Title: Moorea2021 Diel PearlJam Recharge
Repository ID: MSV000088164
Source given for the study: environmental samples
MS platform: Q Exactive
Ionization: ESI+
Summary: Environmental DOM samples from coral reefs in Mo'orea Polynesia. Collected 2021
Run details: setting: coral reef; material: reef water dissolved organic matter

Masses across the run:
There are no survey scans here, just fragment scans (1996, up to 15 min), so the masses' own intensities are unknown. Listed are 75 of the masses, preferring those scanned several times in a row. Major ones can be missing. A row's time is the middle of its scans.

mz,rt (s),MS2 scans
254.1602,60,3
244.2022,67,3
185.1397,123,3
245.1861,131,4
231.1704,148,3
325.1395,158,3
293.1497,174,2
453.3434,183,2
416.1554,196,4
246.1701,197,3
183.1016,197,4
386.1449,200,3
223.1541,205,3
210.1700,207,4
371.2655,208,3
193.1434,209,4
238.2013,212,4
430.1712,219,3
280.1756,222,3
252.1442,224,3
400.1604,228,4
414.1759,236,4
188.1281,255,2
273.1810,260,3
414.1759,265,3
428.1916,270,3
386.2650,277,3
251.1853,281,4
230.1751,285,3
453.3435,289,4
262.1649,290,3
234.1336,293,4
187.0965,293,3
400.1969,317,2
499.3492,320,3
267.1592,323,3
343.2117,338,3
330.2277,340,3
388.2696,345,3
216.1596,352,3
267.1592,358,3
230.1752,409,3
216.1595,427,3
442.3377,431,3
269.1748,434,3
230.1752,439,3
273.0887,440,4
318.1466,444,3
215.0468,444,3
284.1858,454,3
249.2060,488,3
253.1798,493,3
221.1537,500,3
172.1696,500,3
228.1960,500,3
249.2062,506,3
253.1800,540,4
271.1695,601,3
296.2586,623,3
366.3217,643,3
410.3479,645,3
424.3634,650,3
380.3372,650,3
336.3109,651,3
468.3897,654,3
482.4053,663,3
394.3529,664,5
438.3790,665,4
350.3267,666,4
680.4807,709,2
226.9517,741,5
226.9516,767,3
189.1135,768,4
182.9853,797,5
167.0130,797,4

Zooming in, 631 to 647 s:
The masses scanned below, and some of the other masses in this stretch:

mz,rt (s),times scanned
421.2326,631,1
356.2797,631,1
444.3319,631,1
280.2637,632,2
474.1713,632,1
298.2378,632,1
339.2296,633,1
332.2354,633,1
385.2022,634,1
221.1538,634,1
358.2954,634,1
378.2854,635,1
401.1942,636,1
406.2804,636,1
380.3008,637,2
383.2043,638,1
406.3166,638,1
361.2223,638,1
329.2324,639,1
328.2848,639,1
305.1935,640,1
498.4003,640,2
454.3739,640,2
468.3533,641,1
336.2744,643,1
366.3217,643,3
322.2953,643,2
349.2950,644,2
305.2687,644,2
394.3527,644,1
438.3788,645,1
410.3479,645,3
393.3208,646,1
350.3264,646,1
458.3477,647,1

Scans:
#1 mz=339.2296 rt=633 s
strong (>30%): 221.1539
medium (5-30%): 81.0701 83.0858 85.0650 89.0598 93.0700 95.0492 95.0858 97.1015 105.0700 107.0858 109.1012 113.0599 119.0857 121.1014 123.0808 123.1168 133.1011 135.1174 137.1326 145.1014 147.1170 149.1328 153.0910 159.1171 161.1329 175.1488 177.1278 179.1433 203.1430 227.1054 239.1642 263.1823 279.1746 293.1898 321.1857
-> Fragments with one fitting formula: 161.1329 C12H17+, 159.1171 C12H15+, 149.1328 C11H17+, 147.1170 C11H15+, 145.1014 C11H13+, 137.1326 C10H17+, 135.1174 C10H15+, 133.1011 C10H13+, 123.1168 C9H15+, 123.0808 C8H11O+, 121.1014 C9H13+, 119.0857 C9H11+, 113.0599 C6H9O2+, 109.1012 C8H13+, 107.0858 C8H11+, 105.0700 C8H9+, 97.1015 C7H13+, 95.0858 C7H11+, 95.0492 C6H7O+, 93.0700 C7H9+, 89.0598 C4H9O2+, 85.0650 C5H9O+, 83.0858 C6H11+, 81.0701 C6H9+. Often a marker: 89.0598 (polyethylene glycol unit); isomers are possible. Formula candidates: C16H36O5P+ 0.13. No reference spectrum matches.

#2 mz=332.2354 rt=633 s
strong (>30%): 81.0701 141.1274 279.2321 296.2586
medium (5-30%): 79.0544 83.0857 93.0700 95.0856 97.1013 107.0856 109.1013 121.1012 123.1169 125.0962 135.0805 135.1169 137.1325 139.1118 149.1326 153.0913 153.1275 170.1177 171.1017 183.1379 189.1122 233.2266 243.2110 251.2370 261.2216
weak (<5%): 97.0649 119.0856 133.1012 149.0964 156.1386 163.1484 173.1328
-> Mass differences fit HCl to 296.2586. Fragments with one fitting formula: 170.1177 C9H16NO2+, 153.1275 C10H17O+, 149.1326 C11H17+, 141.1274 C9H17O+, 139.1118 C9H15O+, 137.1325 C10H17+, 135.1169 C10H15+, 125.0962 C8H13O+, 123.1169 C9H15+, 121.1012 C9H13+, 109.1013 C8H13+, 107.0856 C8H11+, 97.1013 C7H13+, 95.0856 C7H11+, 93.0700 C7H9+, 83.0857 C6H11+, 81.0701 C6H9+, 79.0544 C6H7+. Formula: undetermined. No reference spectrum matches.

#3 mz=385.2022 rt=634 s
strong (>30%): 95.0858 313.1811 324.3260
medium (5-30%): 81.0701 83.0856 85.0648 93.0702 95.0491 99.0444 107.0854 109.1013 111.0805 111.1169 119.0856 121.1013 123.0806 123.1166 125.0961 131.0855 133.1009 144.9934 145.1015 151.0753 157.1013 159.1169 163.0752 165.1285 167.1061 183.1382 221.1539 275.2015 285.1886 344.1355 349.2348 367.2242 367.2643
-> Ion formula probably C18H34NaO5S+. A better scan would help confirm this. (p = 0.69).
Assigned peaks:
313.1811 C15H30NaO3S+ (loss of C3H4O2)
285.1886 C16H29O2S+ (loss of C2H5NaO3)
275.2015 C18H27O2+
183.1382 C11H19O2+
167.1061 C10H15O2+
165.1285 C11H17O+
163.0752 C10H11O2+
159.1169 C12H15+
157.1013 C12H13+
151.0753 C9H11O2+
145.1015 C11H13+
144.9934 C3H6NaO3S+
133.1009 C10H13+
131.0855 C10H11+
125.0961 C8H13O+
123.1166 C9H15+
123.0806 C8H11O+
121.1013 C9H13+
119.0856 C9H11+
111.1169 C8H15+
111.0805 C7H11O+
109.1013 C8H13+
107.0854 C8H11+
99.0444 C5H7O2+
95.0858 C7H11+
95.0491 C6H7O+
93.0702 C7H9+
85.0648 C5H9O+
83.0856 C6H11+
81.0701 C6H9+

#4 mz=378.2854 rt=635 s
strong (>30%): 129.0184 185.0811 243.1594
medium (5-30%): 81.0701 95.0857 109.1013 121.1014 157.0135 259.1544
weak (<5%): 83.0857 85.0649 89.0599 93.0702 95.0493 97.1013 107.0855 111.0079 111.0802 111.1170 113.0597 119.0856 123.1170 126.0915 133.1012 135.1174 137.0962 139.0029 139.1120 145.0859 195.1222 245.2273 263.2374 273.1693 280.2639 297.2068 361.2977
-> C19H40NO6+; most likely C19H36O6 as [M+NH4]+. No structure assigned. A better scan would help confirm this. (p = 0.84).
Assigned peaks:
280.2639 C18H34NO+
263.2374 C18H31O+
245.2273 C18H29+
185.0811 C9H13O4+
139.1120 C9H15O+
129.0184 C5H5O4+
121.1014 C9H13+
113.0597 C6H9O2+
111.0079 C5H3O3+
109.1013 C8H13+
97.1013 C7H13+
95.0857 C7H11+
89.0599 C4H9O2+
81.0701 C6H9+

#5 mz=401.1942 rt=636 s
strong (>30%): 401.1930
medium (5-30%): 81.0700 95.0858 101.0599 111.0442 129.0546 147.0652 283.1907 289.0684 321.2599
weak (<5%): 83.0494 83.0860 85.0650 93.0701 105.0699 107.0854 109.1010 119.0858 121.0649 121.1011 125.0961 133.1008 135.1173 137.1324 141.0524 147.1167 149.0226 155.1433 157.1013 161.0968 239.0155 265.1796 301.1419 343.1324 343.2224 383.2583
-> C21H30NaO6+; most likely C21H30O6 as [M+Na]+. No structure assigned. (p = 0.74).
Assigned peaks:
401.1930 precursor
301.1419 C16H22NaO4+ (loss of C5H8O2)
289.0684 C13H14NaO6+ (loss of C8H16)
283.1907 C16H27O4+ (loss of C5H3NaO2)
265.1796 C16H25O3+ (loss of C5H5NaO3)
161.0968 C11H13O+
157.1013 C12H13+
155.1433 C10H19O+
149.0226 C8H5O3+
147.1167 C11H15+
147.0652 C6H11O4+
141.0524 C5H10NaO3+
137.1324 C10H17+
135.1173 C10H15+
133.1008 C10H13+
129.0546 C6H9O3+
125.0961 C8H13O+
121.1011 C9H13+
121.0649 C8H9O+
119.0858 C9H11+
111.0442 C6H7O2+
109.1010 C8H13+
107.0854 C8H11+
105.0699 C8H9+
101.0599 C5H9O2+
95.0858 C7H11+
93.0701 C7H9+
85.0650 C5H9O+
83.0860 C6H11+
83.0494 C5H7O+
81.0700 C6H9+

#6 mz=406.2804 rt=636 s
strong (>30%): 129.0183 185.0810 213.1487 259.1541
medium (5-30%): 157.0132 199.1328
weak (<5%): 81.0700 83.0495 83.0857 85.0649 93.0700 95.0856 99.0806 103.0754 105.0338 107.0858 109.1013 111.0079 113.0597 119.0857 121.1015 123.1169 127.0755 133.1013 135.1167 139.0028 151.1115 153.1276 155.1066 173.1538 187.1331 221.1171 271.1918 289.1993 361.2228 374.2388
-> [M+NH4]+ of C20H36O7; a weak lead is CCCCCCOC(=O)C(O)(CC(=O)OCCCC)CC(=O)OCCCC or something close to it. (p = 0.53). Likely class: Carboxylic acids and derivatives.
Assigned peaks:
259.1541 C13H23O5+ (loss of C7H17NO2)
213.1487 C12H21O3+ (loss of C8H19NO4)
199.1328 C11H19O3+
185.0810 C9H13O4+
157.0132 C6H5O5+
129.0183 C5H5O4+
111.0079 C5H3O3+
81.0700 C6H9+
Chance of each structure for C20H36O7 [M+NH4]+:
CCCCCCOC(=O)C(O)(CC(=O)OCCCC)CC(=O)OCCCC, p=18%
CCCCCCOC(=O)CC(O)(CC(=O)OCCCC)C(=O)OCCCC (in silico), p=4%
not listed, p=78%

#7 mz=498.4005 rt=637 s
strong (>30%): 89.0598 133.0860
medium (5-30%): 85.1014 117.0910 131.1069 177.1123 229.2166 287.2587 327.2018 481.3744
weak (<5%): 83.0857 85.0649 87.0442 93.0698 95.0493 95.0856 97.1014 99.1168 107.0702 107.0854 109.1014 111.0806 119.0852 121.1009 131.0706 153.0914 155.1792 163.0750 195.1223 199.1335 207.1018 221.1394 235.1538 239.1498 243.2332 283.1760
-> [M+NH4]+ of C25H52O8; a weak lead is CCCCCCCCCCCOCCOCCOCCOCCOCCOCCOCCO or something close to it. (p = 0.54). Likely class: Organooxygen compounds.
Assigned peaks:
481.3744 C25H53O8+ (loss of NH3)
327.2018 C14H31O8+ (loss of C11H25N)
229.2166 C14H29O2+
195.1223 C8H19O5+
177.1123 C8H17O4+
133.0860 C6H13O3+
131.1069 C7H15O2+
117.0910 C6H13O2+
89.0598 C4H9O2+
87.0442 C4H7O2+
85.1014 C6H13+

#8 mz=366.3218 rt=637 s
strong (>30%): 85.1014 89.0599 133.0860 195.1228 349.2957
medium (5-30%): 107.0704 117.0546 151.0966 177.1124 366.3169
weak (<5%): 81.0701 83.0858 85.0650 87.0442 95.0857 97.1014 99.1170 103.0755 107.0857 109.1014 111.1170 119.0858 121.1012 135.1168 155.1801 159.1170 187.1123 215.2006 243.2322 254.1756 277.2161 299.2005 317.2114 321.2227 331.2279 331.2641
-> [M+NH4]+ of C19H40O5; a weak lead is 2-[2-[2-(2-undecoxyethoxy)ethoxy]ethoxy]ethanol, CCCCCCCCCCCOCCOCCOCCOCCO or something close to it. (p = 0.51). Likely class: Organooxygen compounds.
Assigned peaks:
349.2957 C19H41O5+ (loss of NH3)
195.1228 C8H19O5+ (loss of C11H25N)
151.0966 C6H15O4+
117.0546 C5H9O3+
107.0704 C4H11O3+
97.1014 C7H13+
85.1014 C6H13+
83.0858 C6H11+
81.0701 C6H9+
Chance of each structure for C19H40O5 [M+NH4]+:
2-[2-[2-(2-undecoxyethoxy)ethoxy]ethoxy]ethanol, CCCCCCCCCCCOCCOCCOCCOCCO, p=27%
not listed, p=73%

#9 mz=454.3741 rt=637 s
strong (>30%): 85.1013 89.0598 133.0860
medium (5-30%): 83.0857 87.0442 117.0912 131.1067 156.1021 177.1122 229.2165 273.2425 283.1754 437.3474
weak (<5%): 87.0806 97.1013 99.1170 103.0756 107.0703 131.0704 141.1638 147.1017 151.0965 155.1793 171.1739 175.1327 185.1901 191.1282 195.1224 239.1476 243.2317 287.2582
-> [M+NH4]+ of C23H48O7; a weak lead is CCCCCCCCCCCOCCOCCOCCOCCOCCOCCO or something close to it. (p = 0.51). Likely class: Organooxygen compounds.
Assigned peaks:
437.3474 C23H49O7+ (loss of NH3)
283.1754 C12H27O7+ (loss of C11H25N)
229.2165 C14H29O2+
177.1122 C8H17O4+
156.1021 C8H14NO2+
133.0860 C6H13O3+
131.1067 C7H15O2+
117.0912 C6H13O2+
89.0598 C4H9O2+
87.0442 C4H7O2+
85.1013 C6H13+
83.0857 C6H11+

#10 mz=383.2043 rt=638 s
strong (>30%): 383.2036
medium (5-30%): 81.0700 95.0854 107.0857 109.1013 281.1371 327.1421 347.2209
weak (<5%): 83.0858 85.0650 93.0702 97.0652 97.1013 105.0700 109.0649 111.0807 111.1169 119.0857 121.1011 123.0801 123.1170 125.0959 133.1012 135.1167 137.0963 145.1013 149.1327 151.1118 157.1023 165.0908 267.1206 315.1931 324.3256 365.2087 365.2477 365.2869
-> Likely Tributyl citrate, CCCCOC(=O)CC(O)(CC(=O)OCCCC)C(=O)OCCCC (C18H32O7, [M+Na]+). This ion alone may not settle the call. (p = 0.72).
Assigned peaks:
383.2036 precursor
327.1421 C14H24NaO7+ (loss of C4H8)
281.1371 C13H22NaO5+ (loss of C5H10O2)
267.1206 C12H20NaO5+ (loss of C6H12O2)
165.0908 C10H13O2+
157.1023 C12H13+
151.1118 C10H15O+
149.1327 C11H17+
145.1013 C11H13+
137.0963 C9H13O+
135.1167 C10H15+
133.1012 C10H13+
125.0959 C8H13O+
123.1170 C9H15+
123.0801 C8H11O+
121.1011 C9H13+
119.0857 C9H11+
111.1169 C8H15+
111.0807 C7H11O+
109.1013 C8H13+
109.0649 C7H9O+
107.0857 C8H11+
105.0700 C8H9+
97.1013 C7H13+
97.0652 C6H9O+
95.0854 C7H11+
93.0702 C7H9+
85.0650 C5H9O+
83.0858 C6H11+
81.0700 C6H9+

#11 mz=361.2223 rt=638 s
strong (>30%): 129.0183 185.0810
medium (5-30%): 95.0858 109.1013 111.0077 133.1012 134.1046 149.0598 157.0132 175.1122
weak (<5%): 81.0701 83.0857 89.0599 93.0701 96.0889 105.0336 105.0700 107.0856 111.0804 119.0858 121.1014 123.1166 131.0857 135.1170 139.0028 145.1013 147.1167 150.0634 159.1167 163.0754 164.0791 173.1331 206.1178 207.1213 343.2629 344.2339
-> Comes out with scan 10, and the two masses fit one molecule, C18H32O7, as [M+Na]+ there and [M+H]+ here. Likely Tributyl citrate, CCCCOC(=O)CC(O)(CC(=O)OCCCC)C(=O)OCCCC (C18H32O7, [M+H]+). (p = 0.73).
Assigned peaks:
185.0810 C9H13O4+ (loss of C9H20O3)
175.1122 C12H15O+
163.0754 C10H11O2+
157.0132 C6H5O5+
149.0598 C9H9O2+
133.1012 C10H13+
129.0183 C5H5O4+
121.1014 C9H13+
111.0077 C5H3O3+
109.1013 C8H13+
105.0700 C8H9+
95.0858 C7H11+
83.0857 C6H11+
81.0701 C6H9+
Chance of each structure for C18H32O7 [M+H]+:
Tributyl citrate, CCCCOC(=O)CC(O)(CC(=O)OCCCC)C(=O)OCCCC, p=73%
tris(2-methylpropyl) 2-hydroxypropane-1,2,3-tricarboxylate, CC(C)COC(=O)CC(O)(CC(=O)OCC(C)C)C(=O)OCC(C)C, p=9%
not listed, p=18%

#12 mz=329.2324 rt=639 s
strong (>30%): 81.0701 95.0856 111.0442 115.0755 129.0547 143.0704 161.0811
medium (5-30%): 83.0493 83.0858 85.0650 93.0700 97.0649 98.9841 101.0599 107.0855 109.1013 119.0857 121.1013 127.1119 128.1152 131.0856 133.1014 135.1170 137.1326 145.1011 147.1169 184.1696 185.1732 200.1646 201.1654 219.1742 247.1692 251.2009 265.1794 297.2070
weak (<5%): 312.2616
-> C18H33O5+; most likely C18H32O5 as [M+H]+. No structure assigned. (p = 0.85).
Assigned peaks:
297.2070 C17H29O4+ (loss of CH4O)
265.1794 C16H25O3+
251.2009 C16H27O2+ (loss of C2H6O3)
247.1692 C16H23O2+
219.1742 C15H23O+
161.0811 C7H13O4+ (loss of C11H20O)
147.1169 C11H15+
145.1011 C11H13+
143.0704 C7H11O3+ (loss of C11H22O2)
137.1326 C10H17+ (loss of C8H16O5)
135.1170 C10H15+ (loss of C8H18O5)
133.1014 C10H13+
131.0856 C10H11+
129.0547 C6H9O3+
127.1119 C8H15O+
121.1013 C9H13+
119.0857 C9H11+
115.0755 C6H11O2+
111.0442 C6H7O2+
109.1013 C8H13+
107.0855 C8H11+
101.0599 C5H9O2+
97.0649 C6H9O+
95.0856 C7H11+
93.0700 C7H9+
85.0650 C5H9O+
83.0858 C6H11+
83.0493 C5H7O+
81.0701 C6H9+

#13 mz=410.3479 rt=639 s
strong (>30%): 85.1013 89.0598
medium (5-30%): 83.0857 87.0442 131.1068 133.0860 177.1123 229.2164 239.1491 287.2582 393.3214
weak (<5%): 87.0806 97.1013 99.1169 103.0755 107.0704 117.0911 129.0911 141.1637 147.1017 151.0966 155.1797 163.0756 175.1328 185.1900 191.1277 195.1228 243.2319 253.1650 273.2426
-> [M+NH4]+ of C21H44O6; a weak lead is 2-[2-[2-[2-(2-undecoxyethoxy)ethoxy]ethoxy]ethoxy]ethanol, CCCCCCCCCCCOCCOCCOCCOCCOCCO or something close to it. (p = 0.51). Likely class: Organooxygen compounds.
Assigned peaks:
393.3214 C21H45O6+ (loss of NH3)
239.1491 C10H23O6+ (loss of C11H25N)
131.1068 C7H15O2+
99.1169 C7H15+
87.0442 C4H7O2+
85.1013 C6H13+
83.0857 C6H11+

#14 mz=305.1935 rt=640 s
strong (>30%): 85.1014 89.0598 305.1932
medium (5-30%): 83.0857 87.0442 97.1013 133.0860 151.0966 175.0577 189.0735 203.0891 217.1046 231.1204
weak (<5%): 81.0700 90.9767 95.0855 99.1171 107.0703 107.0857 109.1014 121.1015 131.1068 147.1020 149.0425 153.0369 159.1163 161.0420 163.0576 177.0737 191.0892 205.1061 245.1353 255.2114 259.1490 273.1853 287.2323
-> Fragments with one fitting formula: 151.0966 C6H15O4+, 97.1013 C7H13+, 89.0598 C4H9O2+, 87.0442 C4H7O2+, 85.1014 C6H13+, 83.0857 C6H11+. Often a marker: 89.0598 (polyethylene glycol unit); isomers are possible. Formula: undetermined. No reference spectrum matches.

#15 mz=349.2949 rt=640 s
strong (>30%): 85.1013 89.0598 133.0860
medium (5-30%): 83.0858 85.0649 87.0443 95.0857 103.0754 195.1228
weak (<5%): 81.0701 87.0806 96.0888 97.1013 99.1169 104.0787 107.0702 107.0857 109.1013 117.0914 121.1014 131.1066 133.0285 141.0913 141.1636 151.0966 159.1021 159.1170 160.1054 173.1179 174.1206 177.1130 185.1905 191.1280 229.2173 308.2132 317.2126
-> Appears at about the same time as scan 8, and together they fit one molecule, C19H40O5, as [M+NH4]+ there and [M+H]+ here. The ion is then C19H41O5+.
Assigned peaks:
195.1228 C8H19O5+ (loss of C11H22)
151.0966 C6H15O4+ (loss of C13H26O)
107.0702 C4H11O3+
103.0754 C5H11O2+
99.1169 C7H15+
97.1013 C7H13+
95.0857 C7H11+
87.0443 C4H7O2+
85.1013 C6H13+
85.0649 C5H9O+
83.0858 C6H11+
Chance of each structure for C19H40O5 [M+H]+:
CCCCCCCCCCOCCOCCOCCOCC(C)O (in silico), p=8%
CCCCCCCCCCOCC(C)OCCOCCOCCO (in silico), p=3%
CCCCCCCCCCOCCOCCOCCOCCCO (in silico), p=3%
not listed, p=86%

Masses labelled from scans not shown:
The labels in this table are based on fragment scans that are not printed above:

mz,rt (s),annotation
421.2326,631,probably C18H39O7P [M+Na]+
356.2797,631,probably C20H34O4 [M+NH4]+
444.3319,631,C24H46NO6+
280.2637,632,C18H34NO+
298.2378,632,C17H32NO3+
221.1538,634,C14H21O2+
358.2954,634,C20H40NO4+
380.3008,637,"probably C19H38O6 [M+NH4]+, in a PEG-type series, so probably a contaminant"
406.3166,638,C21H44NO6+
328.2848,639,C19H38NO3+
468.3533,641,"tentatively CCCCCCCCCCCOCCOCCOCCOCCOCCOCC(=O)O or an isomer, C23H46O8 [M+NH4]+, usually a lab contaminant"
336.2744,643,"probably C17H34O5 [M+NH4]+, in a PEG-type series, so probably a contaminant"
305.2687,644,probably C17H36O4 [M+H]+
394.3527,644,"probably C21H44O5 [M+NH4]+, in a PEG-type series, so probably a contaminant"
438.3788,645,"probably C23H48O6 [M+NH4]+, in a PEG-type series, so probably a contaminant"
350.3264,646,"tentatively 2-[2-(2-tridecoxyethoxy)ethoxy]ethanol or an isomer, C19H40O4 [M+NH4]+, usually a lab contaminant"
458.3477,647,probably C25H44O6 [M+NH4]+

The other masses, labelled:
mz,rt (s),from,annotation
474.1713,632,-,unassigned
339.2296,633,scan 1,unassigned
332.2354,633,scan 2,unassigned
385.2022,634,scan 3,tentatively C18H34NaO5S+
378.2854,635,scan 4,probably C19H36O6 [M+NH4]+
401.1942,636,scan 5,probably C21H30O6 [M+Na]+
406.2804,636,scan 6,"tentatively CCCCCCOC(=O)C(O)(CC(=O)OCCCC)CC(=O)OCCCC or an isomer, C20H36O7 [M+NH4]+, usually a lab contaminant"
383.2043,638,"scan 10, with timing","probably [M+Na]+ of the molecule that gives 361.2223 (likely Tributyl citrate), usually a lab contaminant"
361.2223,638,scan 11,"likely Tributyl citrate, C18H32O7 [M+H]+, usually a lab contaminant"
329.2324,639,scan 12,probably C18H32O5 [M+H]+
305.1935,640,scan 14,unassigned
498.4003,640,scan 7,"tentatively CCCCCCCCCCCOCCOCCOCCOCCOCCOCCOCCO or an isomer, C25H52O8 [M+NH4]+, usually a lab contaminant"
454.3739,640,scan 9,"tentatively CCCCCCCCCCCOCCOCCOCCOCCOCCOCCO or an isomer, C23H48O7 [M+NH4]+, usually a lab contaminant"
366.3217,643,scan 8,"tentatively 2-[2-[2-(2-undecoxyethoxy)ethoxy]ethoxy]ethanol or an isomer, C19H40O5 [M+NH4]+, usually a lab contaminant"
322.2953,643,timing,probably [M+NH4]+ of the molecule that gives 305.2687 (C17H36O4)
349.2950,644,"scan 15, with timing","probably [M+H]+ of the molecule that gives 366.3217 (C19H40O5), usually a lab contaminant"
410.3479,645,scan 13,"tentatively 2-[2-[2-[2-(2-undecoxyethoxy)ethoxy]ethoxy]ethoxy]ethanol or an isomer, C21H44O6 [M+NH4]+, usually a lab contaminant"
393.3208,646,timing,"probably [M+H]+ of the molecule that gives 410.3479 (C21H44O6), usually a lab contaminant"

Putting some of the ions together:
- At 638 s, 2 masses probably come from one molecule, likely Tributyl citrate (C18H32O7), usually a lab contaminant: 361.2223 [M+H]+ and 383.2043 [M+Na]+.
- At 643 s, 2 masses probably come from one molecule, tentatively 2-[2-[2-(2-undecoxyethoxy)ethoxy]ethoxy]ethanol or an isomer (C19H40O5), usually a lab contaminant: 366.3217 [M+NH4]+ and 349.2950 [M+H]+.
- At 644 s, 2 masses probably come from one molecule, C17H36O4: 305.2687 [M+H]+ and 322.2953 [M+NH4]+.
- At 645 s, 2 masses probably come from one molecule, tentatively 2-[2-[2-[2-(2-undecoxyethoxy)ethoxy]ethoxy]ethoxy]ethanol or an isomer (C21H44O6), usually a lab contaminant: 410.3479 [M+NH4]+ and 393.3208 [M+H]+.